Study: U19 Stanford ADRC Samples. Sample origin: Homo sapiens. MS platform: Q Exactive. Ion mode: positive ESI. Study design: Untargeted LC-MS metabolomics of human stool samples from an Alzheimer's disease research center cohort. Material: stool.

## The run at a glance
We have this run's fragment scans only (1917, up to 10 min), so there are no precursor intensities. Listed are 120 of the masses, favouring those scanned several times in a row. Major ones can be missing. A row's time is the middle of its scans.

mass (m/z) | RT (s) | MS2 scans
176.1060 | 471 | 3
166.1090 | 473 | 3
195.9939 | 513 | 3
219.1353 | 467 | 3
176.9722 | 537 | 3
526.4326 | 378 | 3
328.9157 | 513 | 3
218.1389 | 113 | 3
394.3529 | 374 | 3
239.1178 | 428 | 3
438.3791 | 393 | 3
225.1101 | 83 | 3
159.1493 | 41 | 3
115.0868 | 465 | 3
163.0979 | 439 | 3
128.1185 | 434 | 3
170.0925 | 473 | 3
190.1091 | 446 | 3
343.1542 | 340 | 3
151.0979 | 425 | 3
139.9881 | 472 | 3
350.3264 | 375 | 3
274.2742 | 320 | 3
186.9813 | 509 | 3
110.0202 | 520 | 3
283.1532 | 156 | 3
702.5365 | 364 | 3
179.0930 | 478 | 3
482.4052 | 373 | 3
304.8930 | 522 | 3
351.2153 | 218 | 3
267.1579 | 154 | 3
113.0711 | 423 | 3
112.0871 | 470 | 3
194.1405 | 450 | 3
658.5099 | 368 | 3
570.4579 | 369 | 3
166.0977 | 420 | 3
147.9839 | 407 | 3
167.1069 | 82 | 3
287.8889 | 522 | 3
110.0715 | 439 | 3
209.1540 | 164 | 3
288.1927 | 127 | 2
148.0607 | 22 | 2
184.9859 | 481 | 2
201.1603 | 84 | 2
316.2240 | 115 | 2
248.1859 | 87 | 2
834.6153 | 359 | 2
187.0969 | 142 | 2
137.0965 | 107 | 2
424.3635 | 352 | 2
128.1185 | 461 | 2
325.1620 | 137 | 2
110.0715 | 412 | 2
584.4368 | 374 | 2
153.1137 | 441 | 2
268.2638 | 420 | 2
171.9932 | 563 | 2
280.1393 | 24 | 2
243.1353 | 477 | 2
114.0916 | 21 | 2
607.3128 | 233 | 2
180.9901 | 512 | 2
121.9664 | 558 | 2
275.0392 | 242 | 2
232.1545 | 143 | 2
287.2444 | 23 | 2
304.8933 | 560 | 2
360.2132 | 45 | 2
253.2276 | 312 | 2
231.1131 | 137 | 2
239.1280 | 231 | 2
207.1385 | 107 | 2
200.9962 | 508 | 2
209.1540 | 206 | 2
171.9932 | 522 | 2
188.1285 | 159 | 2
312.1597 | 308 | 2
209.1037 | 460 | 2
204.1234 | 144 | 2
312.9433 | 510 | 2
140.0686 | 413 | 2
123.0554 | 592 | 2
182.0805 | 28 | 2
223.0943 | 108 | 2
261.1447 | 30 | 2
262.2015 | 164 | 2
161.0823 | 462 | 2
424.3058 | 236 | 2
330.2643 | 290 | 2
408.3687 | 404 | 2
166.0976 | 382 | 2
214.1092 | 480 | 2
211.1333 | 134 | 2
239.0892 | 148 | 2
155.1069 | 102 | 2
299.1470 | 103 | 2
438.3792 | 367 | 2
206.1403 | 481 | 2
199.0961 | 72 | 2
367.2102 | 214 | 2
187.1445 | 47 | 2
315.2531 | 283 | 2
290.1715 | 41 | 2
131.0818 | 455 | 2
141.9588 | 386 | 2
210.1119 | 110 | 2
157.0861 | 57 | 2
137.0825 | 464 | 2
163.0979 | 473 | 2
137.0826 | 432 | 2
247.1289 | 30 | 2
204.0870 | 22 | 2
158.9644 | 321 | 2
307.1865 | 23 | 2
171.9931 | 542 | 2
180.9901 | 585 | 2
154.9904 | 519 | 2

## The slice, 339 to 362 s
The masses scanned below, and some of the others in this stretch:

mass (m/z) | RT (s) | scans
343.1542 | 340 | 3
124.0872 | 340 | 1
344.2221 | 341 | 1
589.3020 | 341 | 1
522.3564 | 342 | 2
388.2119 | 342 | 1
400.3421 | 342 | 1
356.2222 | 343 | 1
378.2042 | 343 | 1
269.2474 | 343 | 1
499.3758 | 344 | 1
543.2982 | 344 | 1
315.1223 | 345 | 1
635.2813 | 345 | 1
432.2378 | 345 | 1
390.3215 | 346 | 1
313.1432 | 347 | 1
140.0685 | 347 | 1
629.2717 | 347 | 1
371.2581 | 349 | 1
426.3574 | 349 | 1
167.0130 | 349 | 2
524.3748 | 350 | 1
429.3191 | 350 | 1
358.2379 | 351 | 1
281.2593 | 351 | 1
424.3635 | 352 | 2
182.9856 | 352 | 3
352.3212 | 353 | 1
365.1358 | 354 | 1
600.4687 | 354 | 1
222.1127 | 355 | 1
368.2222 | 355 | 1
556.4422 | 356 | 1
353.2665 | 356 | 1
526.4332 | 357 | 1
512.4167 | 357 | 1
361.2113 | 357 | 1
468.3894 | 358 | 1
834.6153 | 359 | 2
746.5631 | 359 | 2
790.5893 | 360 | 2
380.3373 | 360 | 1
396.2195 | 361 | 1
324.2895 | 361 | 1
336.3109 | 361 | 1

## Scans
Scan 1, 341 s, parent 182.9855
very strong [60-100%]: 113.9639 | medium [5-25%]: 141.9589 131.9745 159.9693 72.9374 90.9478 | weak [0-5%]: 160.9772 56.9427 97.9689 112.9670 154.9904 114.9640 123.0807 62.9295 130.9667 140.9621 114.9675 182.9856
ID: Likely inorganic or metal-containing ion. Estimated probability 0.80.

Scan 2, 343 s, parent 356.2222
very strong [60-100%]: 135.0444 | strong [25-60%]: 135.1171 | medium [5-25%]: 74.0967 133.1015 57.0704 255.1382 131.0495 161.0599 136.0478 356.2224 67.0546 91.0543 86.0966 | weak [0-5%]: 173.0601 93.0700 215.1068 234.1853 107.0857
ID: Composition C22H30NO3+; not identified further. Estimated probability 1.00. Class: Benzodioxoles.
Peak assignments:
  m/z 57.0704 C4H9+
  m/z 67.0546 C5H7+
  m/z 74.0967 C4H12N+
  m/z 86.0966 C5H12N+
  m/z 91.0543 C7H7+
  m/z 93.0700 C7H9+
  m/z 131.0495 C9H7O+
  m/z 133.1015 C10H13+
  m/z 135.0444 C8H7O2+
  m/z 135.1171 C10H15+
  m/z 161.0599 C10H9O2+ (C12H21NO lost)
  m/z 173.0601 C11H9O2+ (C11H21NO lost)
  m/z 215.1068 C14H15O2+ (C8H15NO lost)
  m/z 234.1853 C15H24NO+ (C7H6O2 lost)
  m/z 255.1382 C17H19O2+ (C5H11NO lost)
  m/z 356.2224 C22H30NO3+ precursor

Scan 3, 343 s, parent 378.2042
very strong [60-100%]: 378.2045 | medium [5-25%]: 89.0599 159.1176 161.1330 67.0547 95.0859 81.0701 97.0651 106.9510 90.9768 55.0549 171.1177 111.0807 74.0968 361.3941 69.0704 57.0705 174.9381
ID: Best ion formula, uncertain: C22H29NNaO3+. Another ion of the same compound would help confirm this. Estimated probability 0.78.
Peak assignments:
  m/z 55.0549 C4H7+
  m/z 57.0705 C4H9+
  m/z 67.0547 C5H7+
  m/z 69.0704 C5H9+
  m/z 74.0968 C4H12N+
  m/z 81.0701 C6H9+
  m/z 95.0859 C7H11+
  m/z 97.0651 C6H9O+
  m/z 111.0807 C7H11O+
  m/z 159.1176 C12H15+
  m/z 161.1330 C12H17+
  m/z 171.1177 C13H15+
  m/z 378.2045 C22H29NNaO3+ precursor

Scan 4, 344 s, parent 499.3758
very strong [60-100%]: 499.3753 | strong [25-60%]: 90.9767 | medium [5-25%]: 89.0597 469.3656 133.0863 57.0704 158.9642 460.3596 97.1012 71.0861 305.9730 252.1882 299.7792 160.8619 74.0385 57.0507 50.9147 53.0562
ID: Losses from the precursor: CH2O to 469.3656. Low-mass fragments fit 133.0863 C6H13O3+, 97.1012 C7H13+, 89.0597 C4H9O2+, 71.0861 C5H11+, 57.0704 C4H9+. Often a marker: 133.0863 (polyethylene glycol unit), 89.0597 (polyethylene glycol unit); isomers are possible.

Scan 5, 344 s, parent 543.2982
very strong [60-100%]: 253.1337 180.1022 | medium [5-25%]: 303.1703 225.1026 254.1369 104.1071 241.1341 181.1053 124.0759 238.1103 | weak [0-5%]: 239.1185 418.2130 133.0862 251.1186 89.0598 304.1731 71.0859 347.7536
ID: Low-mass fragments fit 124.0759 C7H10NO+, 104.1071 C5H14NO+.

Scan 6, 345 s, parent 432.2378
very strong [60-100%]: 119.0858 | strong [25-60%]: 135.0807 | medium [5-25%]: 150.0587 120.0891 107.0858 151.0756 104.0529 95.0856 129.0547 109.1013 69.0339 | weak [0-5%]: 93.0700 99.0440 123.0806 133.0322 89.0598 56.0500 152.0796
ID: Best ion formula, uncertain: C24H34NO6+. Estimated probability 0.83.
Peak assignments:
  m/z 69.0339 C4H5O+
  m/z 93.0700 C7H9+
  m/z 95.0856 C7H11+
  m/z 99.0440 C5H7O2+
  m/z 107.0858 C8H11+
  m/z 109.1013 C8H13+
  m/z 119.0858 C9H11+
  m/z 129.0547 C6H9O3+
  m/z 135.0807 C9H11O+
  m/z 151.0756 C9H11O2+

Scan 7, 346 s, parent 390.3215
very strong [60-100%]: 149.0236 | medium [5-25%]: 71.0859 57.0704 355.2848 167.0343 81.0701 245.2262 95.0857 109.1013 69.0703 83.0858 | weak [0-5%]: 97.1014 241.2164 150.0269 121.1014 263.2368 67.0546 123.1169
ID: Likely formula C21H40O5 ([M+NH4]+, ion C21H44NO5+).

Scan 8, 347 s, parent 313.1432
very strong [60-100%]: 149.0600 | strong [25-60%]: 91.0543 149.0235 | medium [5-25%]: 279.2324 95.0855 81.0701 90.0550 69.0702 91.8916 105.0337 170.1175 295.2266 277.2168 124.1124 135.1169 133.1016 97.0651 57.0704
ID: Likely formula C19H20O4 ([M+H]+, ion C19H21O4+). Estimated probability 0.77.
Peak assignments:
  m/z 57.0704 C4H9+
  m/z 69.0702 C5H9+
  m/z 81.0701 C6H9+
  m/z 91.0543 C7H7+
  m/z 95.0855 C7H11+
  m/z 97.0651 C6H9O+
  m/z 105.0337 C7H5O+
  m/z 133.1016 C10H13+ (C9H8O4 lost)
  m/z 135.1169 C10H15+ (C9H6O4 lost)
  m/z 149.0235 C8H5O3+ (C11H16O lost)
  m/z 149.0600 C9H9O2+ (C10H12O2 lost)

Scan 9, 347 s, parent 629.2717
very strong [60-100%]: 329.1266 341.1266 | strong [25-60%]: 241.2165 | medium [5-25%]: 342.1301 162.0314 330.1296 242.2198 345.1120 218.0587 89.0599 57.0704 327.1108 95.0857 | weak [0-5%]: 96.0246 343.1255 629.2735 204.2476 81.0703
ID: Low-mass fragments fit 95.0857 C7H11+, 89.0599 C4H9O2+, 57.0704 C4H9+.

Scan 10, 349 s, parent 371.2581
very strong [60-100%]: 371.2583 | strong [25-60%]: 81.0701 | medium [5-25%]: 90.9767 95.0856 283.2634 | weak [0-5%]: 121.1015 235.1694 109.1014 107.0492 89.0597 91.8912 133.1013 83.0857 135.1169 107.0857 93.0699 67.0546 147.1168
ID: Best ion formula, uncertain: C24H35O3+. Estimated probability 0.74.
Peak assignments:
  m/z 67.0546 C5H7+
  m/z 81.0701 C6H9+
  m/z 83.0857 C6H11+
  m/z 93.0699 C7H9+
  m/z 95.0856 C7H11+
  m/z 107.0492 C7H7O+
  m/z 107.0857 C8H11+
  m/z 109.1014 C8H13+
  m/z 121.1015 C9H13+
  m/z 133.1013 C10H13+
  m/z 135.1169 C10H15+
  m/z 147.1168 C11H15+
  m/z 235.1694 C15H23O2+ (C9H12O lost)
  m/z 371.2583 C24H35O3+ precursor

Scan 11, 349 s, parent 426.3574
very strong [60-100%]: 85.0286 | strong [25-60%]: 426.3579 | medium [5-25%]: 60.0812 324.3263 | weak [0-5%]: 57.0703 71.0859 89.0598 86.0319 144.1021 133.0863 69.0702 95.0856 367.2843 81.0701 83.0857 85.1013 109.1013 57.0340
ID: Composition C25H48NO4+; not identified further. Estimated probability 1.00. Class: Fatty Acyls.
Peak assignments:
  m/z 57.0703 C4H9+
  m/z 60.0812 C3H10N+
  m/z 71.0859 C5H11+
  m/z 85.0286 C4H5O2+
  m/z 324.3263 C21H42NO+ (C4H6O3 lost)
  m/z 426.3579 C25H48NO4+ precursor

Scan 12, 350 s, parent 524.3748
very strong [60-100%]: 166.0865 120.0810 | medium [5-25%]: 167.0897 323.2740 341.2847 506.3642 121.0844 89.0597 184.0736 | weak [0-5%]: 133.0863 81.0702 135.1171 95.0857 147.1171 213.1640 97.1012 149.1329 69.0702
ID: Level 3: C33H49NO4 | [M+H]+ | CC(CCC(=O)NC(Cc1ccccc1)C(=O)O)C1CCC2C3CCC4CC(O)CCC4(C)C3CCC12C or isomer.
Peak assignments:
  m/z 81.0702 C6H9+
  m/z 95.0857 C7H11+
  m/z 120.0810 C8H10N+
  m/z 135.1171 C10H15+
  m/z 147.1171 C11H15+
  m/z 149.1329 C11H17+
  m/z 166.0865 C9H12NO2+
  m/z 213.1640 C16H21+
  m/z 323.2740 C24H35+
  m/z 341.2847 C24H37O+ (C9H13NO3 lost)
  m/z 506.3642 C33H48NO3+ (H2O lost)

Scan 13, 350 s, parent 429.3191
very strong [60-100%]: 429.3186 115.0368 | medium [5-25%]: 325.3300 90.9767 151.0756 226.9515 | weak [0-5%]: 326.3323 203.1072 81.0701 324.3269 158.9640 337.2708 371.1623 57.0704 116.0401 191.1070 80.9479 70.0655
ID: Best ion formula, uncertain: C22H46NaO6+. Estimated probability 0.69.
Peak assignments:
  m/z 57.0704 C4H9+
  m/z 81.0701 C6H9+
  m/z 115.0368 C3H8NaO3+
  m/z 151.0756 C9H11O2+
  m/z 337.2708 C19H38NaO3+ (C3H8O3 lost)
  m/z 429.3186 C22H46NaO6+ precursor

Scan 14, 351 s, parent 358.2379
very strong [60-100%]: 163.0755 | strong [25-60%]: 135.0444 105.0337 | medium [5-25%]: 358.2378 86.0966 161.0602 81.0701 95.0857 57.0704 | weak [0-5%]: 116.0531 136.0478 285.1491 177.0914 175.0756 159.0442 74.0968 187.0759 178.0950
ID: Composition C22H32NO3+; not identified further. Estimated probability 1.00.
Peak assignments:
  m/z 57.0704 C4H9+
  m/z 81.0701 C6H9+
  m/z 86.0966 C5H12N+
  m/z 95.0857 C7H11+
  m/z 105.0337 C7H5O+
  m/z 135.0444 C8H7O2+
  m/z 161.0602 C10H9O2+ (C12H23NO lost)
  m/z 163.0755 C10H11O2+ (C12H21NO lost)
  m/z 358.2378 C22H32NO3+ precursor

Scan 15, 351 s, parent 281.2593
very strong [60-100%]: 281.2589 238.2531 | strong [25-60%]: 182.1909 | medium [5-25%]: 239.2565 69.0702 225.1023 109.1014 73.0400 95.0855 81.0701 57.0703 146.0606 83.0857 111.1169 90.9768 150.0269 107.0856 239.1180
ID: Likely formula C17H32N2O ([M+H]+, ion C17H33N2O+). Estimated probability 0.77.
Peak assignments:
  m/z 57.0703 C4H9+
  m/z 69.0702 C5H9+
  m/z 73.0400 C2H5N2O+
  m/z 81.0701 C6H9+
  m/z 83.0857 C6H11+ (C11H22N2O lost)
  m/z 95.0855 C7H11+ (C10H22N2O lost)
  m/z 107.0856 C8H11+ (C9H22N2O lost)
  m/z 109.1014 C8H13+ (C9H20N2O lost)
  m/z 111.1169 C8H15+ (C9H18N2O lost)
  m/z 182.1909 C12H24N+ (C5H9NO lost)
  m/z 238.2531 C16H32N+ (HNCO lost)
  m/z 281.2589 C17H33N2O+ precursor

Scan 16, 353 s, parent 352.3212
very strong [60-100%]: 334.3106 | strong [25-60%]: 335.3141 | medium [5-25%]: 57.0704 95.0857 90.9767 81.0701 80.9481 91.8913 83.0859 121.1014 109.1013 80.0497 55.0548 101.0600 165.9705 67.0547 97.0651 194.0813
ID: Composition C22H42NO2+; not identified further. Estimated probability 0.98.
Peak assignments:
  m/z 55.0548 C4H7+
  m/z 57.0704 C4H9+
  m/z 67.0547 C5H7+
  m/z 80.0497 C5H6N+
  m/z 81.0701 C6H9+
  m/z 83.0859 C6H11+
  m/z 95.0857 C7H11+
  m/z 97.0651 C6H9O+
  m/z 101.0600 C5H9O2+
  m/z 109.1013 C8H13+
  m/z 121.1014 C9H13+
  m/z 334.3106 C22H40NO+ (H2O lost)

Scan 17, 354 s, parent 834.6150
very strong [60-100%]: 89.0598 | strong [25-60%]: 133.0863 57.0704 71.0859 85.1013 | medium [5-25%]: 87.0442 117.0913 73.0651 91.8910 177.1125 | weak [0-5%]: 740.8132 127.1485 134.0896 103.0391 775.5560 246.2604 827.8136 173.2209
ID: Likely formula C41H84O15 ([M+NH4]+, ion C41H88NO15+). Estimated probability 0.82. Class: Organooxygen compounds.
Peak assignments:
  m/z 57.0704 C4H9+
  m/z 71.0859 C5H11+
  m/z 73.0651 C4H9O+
  m/z 85.1013 C6H13+
  m/z 87.0442 C4H7O2+
  m/z 89.0598 C4H9O2+
  m/z 117.0913 C6H13O2+
  m/z 127.1485 C9H19+
  m/z 133.0863 C6H13O3+
  m/z 177.1125 C8H17O4+
Possible structures for C41H84O15 [M+NH4]+ (probability):
  CCCCCCCCCCCCCOCCOCCOCCOCCOCCOCCOCCOCCOCCOCCOCCOCCOCCOCCO: 0.28
  CC(C)CCCCCCCCCCOCCOCCOCCOCCOCCOCCOCCOCCOCCOCCOCCOCCOCCOCCO: 0.06
  something else: 0.66

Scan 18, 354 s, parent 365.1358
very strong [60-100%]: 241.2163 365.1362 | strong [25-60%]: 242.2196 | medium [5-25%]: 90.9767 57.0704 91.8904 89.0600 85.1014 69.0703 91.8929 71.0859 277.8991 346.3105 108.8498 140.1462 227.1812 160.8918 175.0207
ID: Best ion formula, uncertain: C20H22NaO5+. Another ion of the same compound would help confirm this. Some main peaks are unassigned, so the spectrum may be mixed.

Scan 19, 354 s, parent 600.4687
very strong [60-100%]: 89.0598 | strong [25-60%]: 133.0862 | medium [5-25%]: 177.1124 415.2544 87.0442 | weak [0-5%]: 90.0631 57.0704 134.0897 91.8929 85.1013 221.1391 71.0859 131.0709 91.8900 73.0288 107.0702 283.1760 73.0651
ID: Likely Polidocanol, CCCCCCCCCCCCOCCOCCOCCOCCOCCOCCOCCOCCOCCO or a close isomer (C30H62O10, [M+NH4]+). Estimated probability 0.86. Class: Organooxygen compounds.
Peak assignments:
  m/z 87.0442 C4H7O2+
  m/z 89.0598 C4H9O2+
  m/z 133.0862 C6H13O3+
  m/z 177.1124 C8H17O4+
  m/z 415.2544 C18H39O10+ (C12H27N lost)

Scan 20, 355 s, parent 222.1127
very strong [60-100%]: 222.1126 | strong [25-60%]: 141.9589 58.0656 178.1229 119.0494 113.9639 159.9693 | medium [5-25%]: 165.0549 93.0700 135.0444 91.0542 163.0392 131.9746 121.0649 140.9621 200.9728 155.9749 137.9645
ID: Best ion formula, uncertain: C12H16NO3+. Estimated probability 0.85.
Peak assignments:
  m/z 58.0656 C3H8N+ (C9H8O3 lost)
  m/z 91.0542 C7H7+ (C5H9NO3 lost)
  m/z 93.0700 C7H9+ (C5H7NO3 lost)
  m/z 119.0494 C8H7O+ (C4H9NO2 lost)
  m/z 121.0649 C8H9O+ (C4H7NO2 lost)
  m/z 135.0444 C8H7O2+ (C4H9NO lost)
  m/z 163.0392 C9H7O3+ (C3H9N lost)
  m/z 165.0549 C9H9O3+ (C3H7N lost)
  m/z 178.1229 C11H16NO+ (CO2 lost)
  m/z 222.1126 C12H16NO3+ precursor

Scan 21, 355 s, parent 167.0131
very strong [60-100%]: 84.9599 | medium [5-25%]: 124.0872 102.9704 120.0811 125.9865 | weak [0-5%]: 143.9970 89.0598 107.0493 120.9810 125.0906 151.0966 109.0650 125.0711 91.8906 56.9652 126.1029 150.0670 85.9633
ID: Probably not a sample metabolite as such: calcium adduct ion, CaC5H7N2O2+. Estimated probability 0.89.

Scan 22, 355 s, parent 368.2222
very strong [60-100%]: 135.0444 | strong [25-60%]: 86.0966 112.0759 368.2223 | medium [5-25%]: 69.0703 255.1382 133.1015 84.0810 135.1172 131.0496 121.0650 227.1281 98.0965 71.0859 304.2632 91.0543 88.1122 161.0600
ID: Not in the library, but it fragments like Pipernonaline (O=C(C=CCCCCC=Cc1ccc2c(c1)OCO2)N1CCCCC1) offset by +26.0157 = +C2H2. So [M+H]+ of C23H29NO3. Treat the relationship as a lead only.
Peak assignments:
  m/z 69.0703 C5H9+
  m/z 84.0810 C5H10N+
  m/z 86.0966 C5H12N+
  m/z 91.0543 C7H7+
  m/z 98.0965 C6H12N+
  m/z 112.0759 C6H10NO+
  m/z 121.0650 C8H9O+
  m/z 131.0496 C9H7O+
  m/z 133.1015 C10H13+
  m/z 135.0444 C8H7O2+
  m/z 161.0600 C10H9O2+
  m/z 255.1382 C17H19O2+ (C6H11NO lost)
  m/z 368.2223 C23H30NO3+ precursor

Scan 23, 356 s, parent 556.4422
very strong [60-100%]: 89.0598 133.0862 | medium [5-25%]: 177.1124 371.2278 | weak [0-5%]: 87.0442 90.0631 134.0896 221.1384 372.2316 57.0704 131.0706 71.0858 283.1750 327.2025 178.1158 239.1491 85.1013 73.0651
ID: Likely Octaethylene glycol monododecyl ether, CCCCCCCCCCCCOCCOCCOCCOCCOCCOCCOCCOCCO or a close isomer (C28H58O9, [M+NH4]+). Estimated probability 0.74.
Peak assignments:
  m/z 87.0442 C4H7O2+
  m/z 89.0598 C4H9O2+
  m/z 133.0862 C6H13O3+
  m/z 177.1124 C8H17O4+
  m/z 371.2278 C16H35O9+ (C12H27N lost)

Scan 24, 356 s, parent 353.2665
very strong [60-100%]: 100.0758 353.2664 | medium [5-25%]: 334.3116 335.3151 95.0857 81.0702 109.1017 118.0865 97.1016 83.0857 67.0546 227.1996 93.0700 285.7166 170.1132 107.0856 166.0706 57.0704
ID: Low-mass fragments fit 118.0865 C5H12NO2+, 109.1017 C8H13+, 107.0856 C8H11+, 100.0758 C5H10NO+, 97.1016 C7H13+, 95.0857 C7H11+, 93.0700 C7H9+, 83.0857 C6H11+, 81.0702 C6H9+, 67.0546 C5H7+, 57.0704 C4H9+.

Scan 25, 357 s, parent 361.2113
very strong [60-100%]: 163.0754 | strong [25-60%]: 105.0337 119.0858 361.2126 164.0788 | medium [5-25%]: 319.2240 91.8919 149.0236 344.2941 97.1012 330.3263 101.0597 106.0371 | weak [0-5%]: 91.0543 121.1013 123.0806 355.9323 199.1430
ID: Low-mass fragments fit 119.0858 C9H11+, 101.0597 C5H9O2+, 97.1012 C7H13+. Formula candidates: C20H29N2O4+ 0.24.

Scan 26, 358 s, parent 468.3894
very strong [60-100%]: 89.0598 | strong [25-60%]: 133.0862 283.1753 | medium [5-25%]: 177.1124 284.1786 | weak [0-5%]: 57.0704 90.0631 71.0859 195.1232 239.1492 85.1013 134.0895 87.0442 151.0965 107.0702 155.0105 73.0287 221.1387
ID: Likely formula C24H50O7 ([M+NH4]+, ion C24H54NO7+). Estimated probability 0.84. Class: Organooxygen compounds.
Peak assignments:
  m/z 57.0704 C4H9+
  m/z 283.1753 C12H27O7+ (C12H27N lost)
Possible structures for C24H50O7 [M+NH4]+ (probability):
  Hexaethylene glycol monododecyl ether, CCCCCCCCCCCCOCCOCCOCCOCCOCCOCCO: 0.38
  CCCCCCCCCCC(C)OCCOCCOCCOCCOCCOCCO (in silico): 0.05
  something else: 0.57

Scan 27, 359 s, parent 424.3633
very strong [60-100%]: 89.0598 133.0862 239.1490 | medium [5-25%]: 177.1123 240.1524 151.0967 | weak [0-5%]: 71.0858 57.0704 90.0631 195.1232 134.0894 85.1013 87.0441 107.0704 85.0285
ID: Likely Laureth-5, CCCCCCCCCCCCOCCOCCOCCOCCOCCO or a close isomer (C22H46O6, [M+NH4]+). Estimated probability 0.78. Class: Organooxygen compounds.
Peak assignments:
  m/z 57.0704 C4H9+
  m/z 71.0858 C5H11+
  m/z 151.0967 C6H15O4+
  m/z 239.1490 C10H23O6+ (C12H27N lost)
Possible structures for C22H46O6 [M+NH4]+ (probability):
  Laureth-5, CCCCCCCCCCCCOCCOCCOCCOCCOCCO: 0.49
  CCCCCCCCCCC(C)OCCOCCOCCOCCOCCO: 0.17
  CCCCCCCCCC(CC)OCCOCCOCCOCCOCCO: 0.09
  CCCCCCCC(CCCC)OCCOCCOCCOCCOCCO: 0.04
  something else: 0.21

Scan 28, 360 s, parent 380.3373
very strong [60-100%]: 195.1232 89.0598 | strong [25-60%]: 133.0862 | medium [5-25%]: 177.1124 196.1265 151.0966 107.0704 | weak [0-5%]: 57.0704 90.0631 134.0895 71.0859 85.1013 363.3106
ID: Tentatively 3,6,9,12-Tetraoxatetracosan-1-ol, CCCCCCCCCCCCOCCOCCOCCOCCO or a related isomer (C20H42O5, [M+NH4]+). Estimated probability 0.69. Class: Organooxygen compounds.
Peak assignments:
  m/z 107.0704 C4H11O3+
  m/z 151.0966 C6H15O4+
  m/z 195.1232 C8H19O5+ (C12H27N lost)

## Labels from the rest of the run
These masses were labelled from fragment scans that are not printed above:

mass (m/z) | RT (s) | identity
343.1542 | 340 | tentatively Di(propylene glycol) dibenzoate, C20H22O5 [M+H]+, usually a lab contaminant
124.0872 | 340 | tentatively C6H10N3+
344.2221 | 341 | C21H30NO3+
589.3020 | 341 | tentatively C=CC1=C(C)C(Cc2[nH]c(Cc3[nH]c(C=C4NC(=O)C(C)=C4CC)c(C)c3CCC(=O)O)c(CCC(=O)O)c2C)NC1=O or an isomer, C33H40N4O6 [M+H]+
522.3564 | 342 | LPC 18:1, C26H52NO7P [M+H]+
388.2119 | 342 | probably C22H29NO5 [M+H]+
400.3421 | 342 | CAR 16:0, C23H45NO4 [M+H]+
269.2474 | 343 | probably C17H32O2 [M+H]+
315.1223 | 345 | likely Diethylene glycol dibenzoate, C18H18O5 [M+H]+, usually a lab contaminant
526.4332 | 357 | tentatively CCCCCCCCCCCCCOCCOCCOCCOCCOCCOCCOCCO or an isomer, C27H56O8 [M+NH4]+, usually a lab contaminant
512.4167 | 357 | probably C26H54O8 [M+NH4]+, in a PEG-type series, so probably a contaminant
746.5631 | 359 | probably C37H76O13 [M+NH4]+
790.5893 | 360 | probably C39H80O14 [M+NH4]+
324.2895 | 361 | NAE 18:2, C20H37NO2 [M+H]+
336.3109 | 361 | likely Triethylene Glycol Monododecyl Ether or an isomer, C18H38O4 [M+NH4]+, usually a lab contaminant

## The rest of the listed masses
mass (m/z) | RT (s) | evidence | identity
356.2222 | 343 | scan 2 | C22H30NO3+
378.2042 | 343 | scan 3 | tentatively C22H29NNaO3+
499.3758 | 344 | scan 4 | not assigned
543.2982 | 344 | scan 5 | not assigned
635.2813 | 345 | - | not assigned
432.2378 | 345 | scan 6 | tentatively C24H34NO6+
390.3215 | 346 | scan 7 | probably C21H40O5 [M+NH4]+
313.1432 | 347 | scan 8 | probably C19H20O4 [M+H]+
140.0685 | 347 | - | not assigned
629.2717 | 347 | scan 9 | not assigned
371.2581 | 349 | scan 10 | tentatively C24H35O3+
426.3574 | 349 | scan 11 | C25H48NO4+
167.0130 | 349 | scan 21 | probably a calcium adduct ion
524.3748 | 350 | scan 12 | tentatively CC(CCC(=O)NC(Cc1ccccc1)C(=O)O)C1CCC2C3CCC4CC(O)CCC4(C)C3CCC12C or an isomer, C33H49NO4 [M+H]+
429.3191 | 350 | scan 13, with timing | probably [M+Na]+ of the molecule that gives 424.3635 (likely Laureth-5 or an isomer), usually a lab contaminant
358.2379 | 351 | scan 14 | C22H32NO3+
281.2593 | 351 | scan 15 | probably C17H32N2O [M+H]+
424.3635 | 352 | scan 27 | likely Laureth-5 or an isomer, C22H46O6 [M+NH4]+, usually a lab contaminant
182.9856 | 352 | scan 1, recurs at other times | probably an inorganic or metal-containing ion (perhaps background, or a peak's tail)
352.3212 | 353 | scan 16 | C22H42NO2+
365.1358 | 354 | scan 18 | tentatively C20H22NaO5+ (the spectrum may be mixed)
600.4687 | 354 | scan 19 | likely Polidocanol or an isomer, C30H62O10 [M+NH4]+, usually a lab contaminant
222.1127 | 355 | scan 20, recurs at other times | tentatively C12H16NO3+ (perhaps background, or a peak's tail)
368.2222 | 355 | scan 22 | probably C23H29NO3 [M+H]+
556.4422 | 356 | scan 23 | likely Octaethylene glycol monododecyl ether or an isomer, C28H58O9 [M+NH4]+, usually a lab contaminant
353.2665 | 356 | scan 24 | not assigned
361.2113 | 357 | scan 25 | not assigned
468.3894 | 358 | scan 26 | probably C24H50O7 [M+NH4]+, in a PEG-type series, so probably a contaminant
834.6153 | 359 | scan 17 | probably C41H84O15 [M+NH4]+
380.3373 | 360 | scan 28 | tentatively 3,6,9,12-Tetraoxatetracosan-1-ol or an isomer, C20H42O5 [M+NH4]+, usually a lab contaminant
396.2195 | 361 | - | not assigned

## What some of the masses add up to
- At 352 s, 2 masses probably come from one molecule, likely Laureth-5 or an isomer (C22H46O6), usually a lab contaminant: 424.3635 [M+NH4]+ and 429.3191 [M+Na]+.